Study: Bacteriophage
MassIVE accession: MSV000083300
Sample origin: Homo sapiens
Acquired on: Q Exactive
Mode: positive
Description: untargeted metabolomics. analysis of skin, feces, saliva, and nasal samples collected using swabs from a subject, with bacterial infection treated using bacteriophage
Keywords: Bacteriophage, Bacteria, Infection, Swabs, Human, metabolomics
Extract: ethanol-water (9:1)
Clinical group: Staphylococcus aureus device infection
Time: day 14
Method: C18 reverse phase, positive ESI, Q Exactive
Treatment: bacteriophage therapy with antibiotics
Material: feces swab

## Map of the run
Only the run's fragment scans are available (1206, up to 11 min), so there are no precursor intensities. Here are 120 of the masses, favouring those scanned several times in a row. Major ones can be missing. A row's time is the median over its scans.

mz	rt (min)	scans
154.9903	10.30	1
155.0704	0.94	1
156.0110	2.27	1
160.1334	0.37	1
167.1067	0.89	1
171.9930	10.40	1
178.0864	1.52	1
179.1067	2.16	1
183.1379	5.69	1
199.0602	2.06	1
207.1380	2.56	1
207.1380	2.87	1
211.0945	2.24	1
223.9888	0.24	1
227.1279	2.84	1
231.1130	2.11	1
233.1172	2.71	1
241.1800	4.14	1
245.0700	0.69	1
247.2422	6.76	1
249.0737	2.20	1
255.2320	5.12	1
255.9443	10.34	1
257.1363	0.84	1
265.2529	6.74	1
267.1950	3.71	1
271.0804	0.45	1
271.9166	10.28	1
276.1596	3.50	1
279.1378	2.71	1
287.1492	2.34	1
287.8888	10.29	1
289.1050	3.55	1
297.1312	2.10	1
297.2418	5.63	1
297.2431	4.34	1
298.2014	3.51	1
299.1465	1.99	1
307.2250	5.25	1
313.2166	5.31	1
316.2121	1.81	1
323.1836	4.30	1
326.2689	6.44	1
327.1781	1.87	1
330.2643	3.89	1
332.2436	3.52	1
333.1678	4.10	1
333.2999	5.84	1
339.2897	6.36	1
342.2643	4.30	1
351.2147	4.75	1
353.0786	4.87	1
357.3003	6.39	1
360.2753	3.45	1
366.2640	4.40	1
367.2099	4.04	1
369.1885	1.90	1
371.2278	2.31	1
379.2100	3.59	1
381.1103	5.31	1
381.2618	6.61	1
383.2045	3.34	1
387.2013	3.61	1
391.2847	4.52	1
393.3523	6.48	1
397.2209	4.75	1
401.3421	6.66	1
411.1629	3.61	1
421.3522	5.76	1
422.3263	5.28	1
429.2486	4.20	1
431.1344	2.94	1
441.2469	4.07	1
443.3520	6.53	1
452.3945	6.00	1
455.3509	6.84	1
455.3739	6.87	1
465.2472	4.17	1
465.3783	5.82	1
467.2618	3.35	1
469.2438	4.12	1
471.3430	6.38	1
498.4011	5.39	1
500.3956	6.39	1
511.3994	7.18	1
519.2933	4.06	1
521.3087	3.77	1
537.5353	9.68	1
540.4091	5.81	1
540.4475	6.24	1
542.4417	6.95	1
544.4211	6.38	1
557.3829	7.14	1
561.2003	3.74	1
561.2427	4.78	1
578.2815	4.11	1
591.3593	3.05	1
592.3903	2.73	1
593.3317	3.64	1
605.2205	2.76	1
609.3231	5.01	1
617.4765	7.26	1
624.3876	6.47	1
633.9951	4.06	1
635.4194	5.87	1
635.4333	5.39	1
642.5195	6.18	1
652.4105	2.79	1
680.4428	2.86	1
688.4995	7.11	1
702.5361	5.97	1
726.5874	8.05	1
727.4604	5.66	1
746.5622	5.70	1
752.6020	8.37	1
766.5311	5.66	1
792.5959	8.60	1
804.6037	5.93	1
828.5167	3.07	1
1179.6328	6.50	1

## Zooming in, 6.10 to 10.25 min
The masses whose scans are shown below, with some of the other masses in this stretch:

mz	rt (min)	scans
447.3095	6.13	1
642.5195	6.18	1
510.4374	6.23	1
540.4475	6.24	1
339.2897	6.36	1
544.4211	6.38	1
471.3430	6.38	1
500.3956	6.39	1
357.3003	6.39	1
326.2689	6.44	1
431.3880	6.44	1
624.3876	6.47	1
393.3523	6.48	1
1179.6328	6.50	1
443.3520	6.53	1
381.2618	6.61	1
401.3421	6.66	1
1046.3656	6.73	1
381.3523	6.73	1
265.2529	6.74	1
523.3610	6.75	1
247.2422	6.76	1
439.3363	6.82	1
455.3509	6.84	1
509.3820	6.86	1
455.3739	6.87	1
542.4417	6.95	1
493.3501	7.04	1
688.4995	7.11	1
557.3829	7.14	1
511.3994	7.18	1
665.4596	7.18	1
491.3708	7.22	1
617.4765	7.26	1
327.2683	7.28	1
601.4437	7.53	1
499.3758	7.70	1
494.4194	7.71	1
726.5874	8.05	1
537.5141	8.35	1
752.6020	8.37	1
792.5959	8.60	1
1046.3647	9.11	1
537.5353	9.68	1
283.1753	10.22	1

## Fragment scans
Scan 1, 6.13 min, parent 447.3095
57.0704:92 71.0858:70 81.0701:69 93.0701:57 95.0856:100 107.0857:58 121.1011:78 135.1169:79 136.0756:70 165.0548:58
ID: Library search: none. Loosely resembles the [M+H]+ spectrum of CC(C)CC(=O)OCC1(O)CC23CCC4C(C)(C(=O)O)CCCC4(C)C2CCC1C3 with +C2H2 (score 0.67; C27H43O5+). No confident formula. By mass alone: 136.0756 C8H10NO+, 135.1169 C10H15+, 121.1011 C9H13+, 107.0857 C8H11+, 95.0856 C7H11+, 93.0701 C7H9+, 81.0701 C6H9+, 71.0858 C5H11+, 57.0704 C4H9+.

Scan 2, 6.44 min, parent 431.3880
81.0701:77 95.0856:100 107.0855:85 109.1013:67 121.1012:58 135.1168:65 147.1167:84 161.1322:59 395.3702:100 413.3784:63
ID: Likely formula C29H50O2 ([M+H]+, ion C29H51O2+). Likely class: Steroids and steroid derivatives.
Annotated peaks:
- 81.0701 C6H9+
- 95.0856 C7H11+
- 107.0855 C8H11+
- 109.1013 C8H13+
- 121.1012 C9H13+
- 135.1168 C10H15+
- 147.1167 C11H15+
- 161.1322 C12H17+
- 413.3784 C29H49O+ loss of H2O

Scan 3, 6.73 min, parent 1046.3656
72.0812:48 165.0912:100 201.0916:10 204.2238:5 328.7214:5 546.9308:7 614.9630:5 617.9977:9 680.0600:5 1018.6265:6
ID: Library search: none. No confident formula. By mass alone: 165.0912 C10H13O2+, 72.0812 C4H10N+.

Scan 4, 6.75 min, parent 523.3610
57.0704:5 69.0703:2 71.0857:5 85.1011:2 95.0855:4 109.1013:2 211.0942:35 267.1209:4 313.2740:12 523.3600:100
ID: Best ion formula, uncertain: C28H52NaO7+.
Annotated peaks:
- 57.0704 C4H9+
- 69.0703 C5H9+
- 71.0857 C5H11+
- 85.1011 C6H13+
- 95.0855 C7H11+
- 109.1013 C8H13+
- 211.0942 C9H16NaO4+
- 267.1209 C12H20NaO5+
- 313.2740 C19H37O3+
- 523.3600 precursor

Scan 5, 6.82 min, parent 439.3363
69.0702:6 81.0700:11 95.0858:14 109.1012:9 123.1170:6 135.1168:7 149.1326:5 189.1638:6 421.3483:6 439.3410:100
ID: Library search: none. Ranked ion formulas (unconfirmed): C33H43+, score 0.76. If C33H43+: fragments: 189.1638 C14H21+, 149.1326 C11H17+, 135.1168 C10H15+, 123.1170 C9H15+, 109.1012 C8H13+, 95.0858 C7H11+, 81.0700 C6H9+, 69.0702 C5H9+.

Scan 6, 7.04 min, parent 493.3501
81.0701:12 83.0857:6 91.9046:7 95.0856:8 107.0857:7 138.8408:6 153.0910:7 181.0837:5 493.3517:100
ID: Best ion formula, uncertain: C27H50NaO6+.
Annotated peaks:
- 81.0701 C6H9+
- 83.0857 C6H11+
- 95.0856 C7H11+
- 107.0857 C8H11+
- 153.0910 C9H13O2+
- 181.0837 C8H14NaO3+
- 493.3517 precursor

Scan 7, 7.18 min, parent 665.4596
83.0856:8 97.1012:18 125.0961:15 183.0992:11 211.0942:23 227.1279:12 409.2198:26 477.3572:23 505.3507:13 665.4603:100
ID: Best ion formula, uncertain: C36H66NaO9+.
Annotated peaks:
- 83.0856 C6H11+
- 97.1012 C7H13+
- 125.0961 C8H13O+
- 183.0992 C8H16NaO3+
- 211.0942 C9H16NaO4+
- 227.1279 C12H19O4+
- 409.2198 C20H34NaO7+
- 505.3507 C28H50NaO6+
- 665.4603 precursor

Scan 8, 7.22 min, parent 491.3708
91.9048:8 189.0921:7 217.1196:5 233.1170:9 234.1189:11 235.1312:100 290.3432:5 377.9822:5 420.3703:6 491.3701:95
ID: Likely formula C28H52O5 ([M+Na]+, ion C28H52NaO5+).
Annotated peaks:
- 189.0921 C12H13O2+
- 217.1196 C12H18NaO2+
- 235.1312 C12H20NaO3+
- 491.3701 precursor

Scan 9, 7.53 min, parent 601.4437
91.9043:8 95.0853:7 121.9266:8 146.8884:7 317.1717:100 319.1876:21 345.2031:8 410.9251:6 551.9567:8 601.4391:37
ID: Best ion formula, uncertain: C35H62NaO6+. Another ion of the same compound would help confirm this.
Annotated peaks:
- 95.0853 C7H11+
- 317.1717 C17H26NaO4+
- 319.1876 C17H28NaO4+
- 345.2031 C19H30NaO4+
- 601.4391 precursor

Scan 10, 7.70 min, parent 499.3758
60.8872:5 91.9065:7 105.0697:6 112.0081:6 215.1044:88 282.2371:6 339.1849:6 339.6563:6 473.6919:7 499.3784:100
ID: Likely formula C30H52O4 ([M+Na]+, ion C30H52NaO4+).
Annotated peaks:
- 105.0697 C8H9+
- 215.1044 C12H16NaO2+
- 499.3784 precursor
Chance of each structure for C30H52O4 [M+Na]+:
- 0.30 Protopanaxatriol, CC(C)=CCCC(C)(O)C1CCC2(C)C1C(O)CC1C3(C)CCC(O)C(C)(C)C3C(O)CC12C
- 0.70 not listed

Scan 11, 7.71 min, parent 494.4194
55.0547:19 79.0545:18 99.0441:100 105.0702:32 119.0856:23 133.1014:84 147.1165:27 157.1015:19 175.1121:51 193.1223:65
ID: Comes out with scan 10, and the two masses fit one molecule, C30H52O4, as [M+Na]+ there and [M+NH4]+ here. So this ion is probably C30H56NO4+.
Annotated peaks:
- 55.0547 C4H7+
- 79.0545 C6H7+
- 99.0441 C5H7O2+
- 105.0702 C8H9+
- 119.0856 C9H11+
- 133.1014 C10H13+
- 147.1165 C11H15+
- 157.1015 C12H13+
- 175.1121 C12H15O+
- 193.1223 C12H17O2+

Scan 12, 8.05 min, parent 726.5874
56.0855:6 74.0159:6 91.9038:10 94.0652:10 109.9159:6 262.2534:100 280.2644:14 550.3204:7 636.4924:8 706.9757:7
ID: Tentatively the lipid HexCer 36:2;O2 (C42H79NO8, [M+H]+).
Annotated peaks:
- 94.0652 C6H8N+
- 262.2534 C18H32N+
- 280.2644 C18H34NO+

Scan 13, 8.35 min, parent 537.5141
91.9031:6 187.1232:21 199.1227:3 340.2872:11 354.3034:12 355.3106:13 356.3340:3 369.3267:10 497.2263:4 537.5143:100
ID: Best ion formula, uncertain: C37H65N2+.
Annotated peaks:
- 187.1232 C12H15N2+
- 199.1227 C13H15N2+
- 340.2872 C23H36N2+•
- 354.3034 C24H38N2+•
- 355.3106 C24H39N2+
- 369.3267 C25H41N2+
- 537.5143 precursor
Chance of each structure for C37H65N2 [M]+:
- 0.11 2-pentadecyl-1-phenyl-3-tridecylimidazol-3-ium, CCCCCCCCCCCCCCCc1n(-c2ccccc2)cc[n+]1CCCCCCCCCCCCC
- 0.03 2-benzyl-1-tetradecyl-3-tridecylimidazol-3-ium, CCCCCCCCCCCCCCn1cc[n+](CCCCCCCCCCCCC)c1Cc1ccccc1
- 0.86 not listed

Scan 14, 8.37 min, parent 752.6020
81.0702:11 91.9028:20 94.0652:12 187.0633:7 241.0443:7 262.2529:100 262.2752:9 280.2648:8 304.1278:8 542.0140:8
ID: Probably HexCer 38:3;O2, C44H81NO8, as [M+H]+.
Annotated peaks:
- 81.0702 C6H9+
- 94.0652 C6H8N+
- 262.2529 C18H32N+
- 280.2648 C18H34NO+

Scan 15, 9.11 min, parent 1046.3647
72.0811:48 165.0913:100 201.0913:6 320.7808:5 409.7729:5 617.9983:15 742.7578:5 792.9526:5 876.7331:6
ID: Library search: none. No confident formula. By mass alone: 165.0913 C10H13O2+, 72.0811 C4H10N+.

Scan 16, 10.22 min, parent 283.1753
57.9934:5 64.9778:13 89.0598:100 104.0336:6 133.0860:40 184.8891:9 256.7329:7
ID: Tentatively Hexaethylene glycol, OCCOCCOCCOCCOCCOCCO (C12H26O7, [M+H]+). Likely class: Organooxygen compounds.
Annotated peaks:
- 89.0598 C4H9O2+
- 133.0860 C6H13O3+
Chance of each structure for C12H26O7 [M+H]+:
- 0.64 Hexaethylene glycol, OCCOCCOCCOCCOCCOCCO
- 0.36 not listed

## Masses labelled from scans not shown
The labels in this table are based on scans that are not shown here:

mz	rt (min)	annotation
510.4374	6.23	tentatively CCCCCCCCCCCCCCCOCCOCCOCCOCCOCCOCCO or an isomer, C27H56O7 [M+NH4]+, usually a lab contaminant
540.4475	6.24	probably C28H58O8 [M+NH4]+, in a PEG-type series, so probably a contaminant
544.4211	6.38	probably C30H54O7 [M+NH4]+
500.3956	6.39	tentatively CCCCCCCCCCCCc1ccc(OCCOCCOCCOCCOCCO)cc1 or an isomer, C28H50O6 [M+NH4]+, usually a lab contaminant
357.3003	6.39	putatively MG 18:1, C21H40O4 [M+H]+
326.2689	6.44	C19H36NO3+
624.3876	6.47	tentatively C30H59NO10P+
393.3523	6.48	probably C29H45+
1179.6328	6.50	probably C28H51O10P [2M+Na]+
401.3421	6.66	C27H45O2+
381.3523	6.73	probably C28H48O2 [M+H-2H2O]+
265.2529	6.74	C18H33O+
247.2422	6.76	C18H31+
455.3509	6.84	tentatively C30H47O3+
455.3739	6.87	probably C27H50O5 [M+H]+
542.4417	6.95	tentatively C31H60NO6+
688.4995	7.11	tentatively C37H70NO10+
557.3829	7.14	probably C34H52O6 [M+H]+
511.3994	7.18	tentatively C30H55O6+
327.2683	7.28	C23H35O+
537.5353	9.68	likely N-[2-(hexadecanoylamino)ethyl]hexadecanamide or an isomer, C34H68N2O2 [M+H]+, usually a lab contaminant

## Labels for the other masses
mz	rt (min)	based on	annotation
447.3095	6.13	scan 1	unlabelled
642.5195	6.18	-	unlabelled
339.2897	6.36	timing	probably [M+H-H2O]+ of the molecule that gives 357.3003 (putatively MG 18:1)
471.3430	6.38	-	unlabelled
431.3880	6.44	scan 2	probably C29H50O2 [M+H]+
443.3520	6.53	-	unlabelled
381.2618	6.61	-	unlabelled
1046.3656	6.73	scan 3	unlabelled
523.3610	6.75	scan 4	tentatively C28H52NaO7+
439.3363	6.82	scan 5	unlabelled
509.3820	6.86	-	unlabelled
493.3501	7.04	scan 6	tentatively C27H50NaO6+
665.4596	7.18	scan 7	tentatively C36H66NaO9+
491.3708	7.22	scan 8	probably C28H52O5 [M+Na]+
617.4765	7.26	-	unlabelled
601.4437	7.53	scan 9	tentatively C35H62NaO6+
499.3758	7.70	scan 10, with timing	probably [M+Na]+ of the molecule that gives 494.4194 (C30H52O4)
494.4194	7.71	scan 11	probably C30H52O4 [M+NH4]+
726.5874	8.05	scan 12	tentatively HexCer 36:2;O2, C42H79NO8 [M+H]+
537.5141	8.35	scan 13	tentatively C37H65N2+
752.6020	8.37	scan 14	likely HexCer 38:3;O2, C44H81NO8 [M+H]+
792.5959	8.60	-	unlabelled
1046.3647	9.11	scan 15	unlabelled
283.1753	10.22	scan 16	tentatively Hexaethylene glycol, C12H26O7 [M+H]+, usually a lab contaminant

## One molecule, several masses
- At 6.39 min, 2 masses probably come from one molecule, putatively MG 18:1 (C21H40O4): 357.3003 [M+H]+ and 339.2897 [M+H-H2O]+.
- At 7.71 min, 2 masses probably come from one molecule, C30H52O4: 494.4194 [M+NH4]+ and 499.3758 [M+Na]+.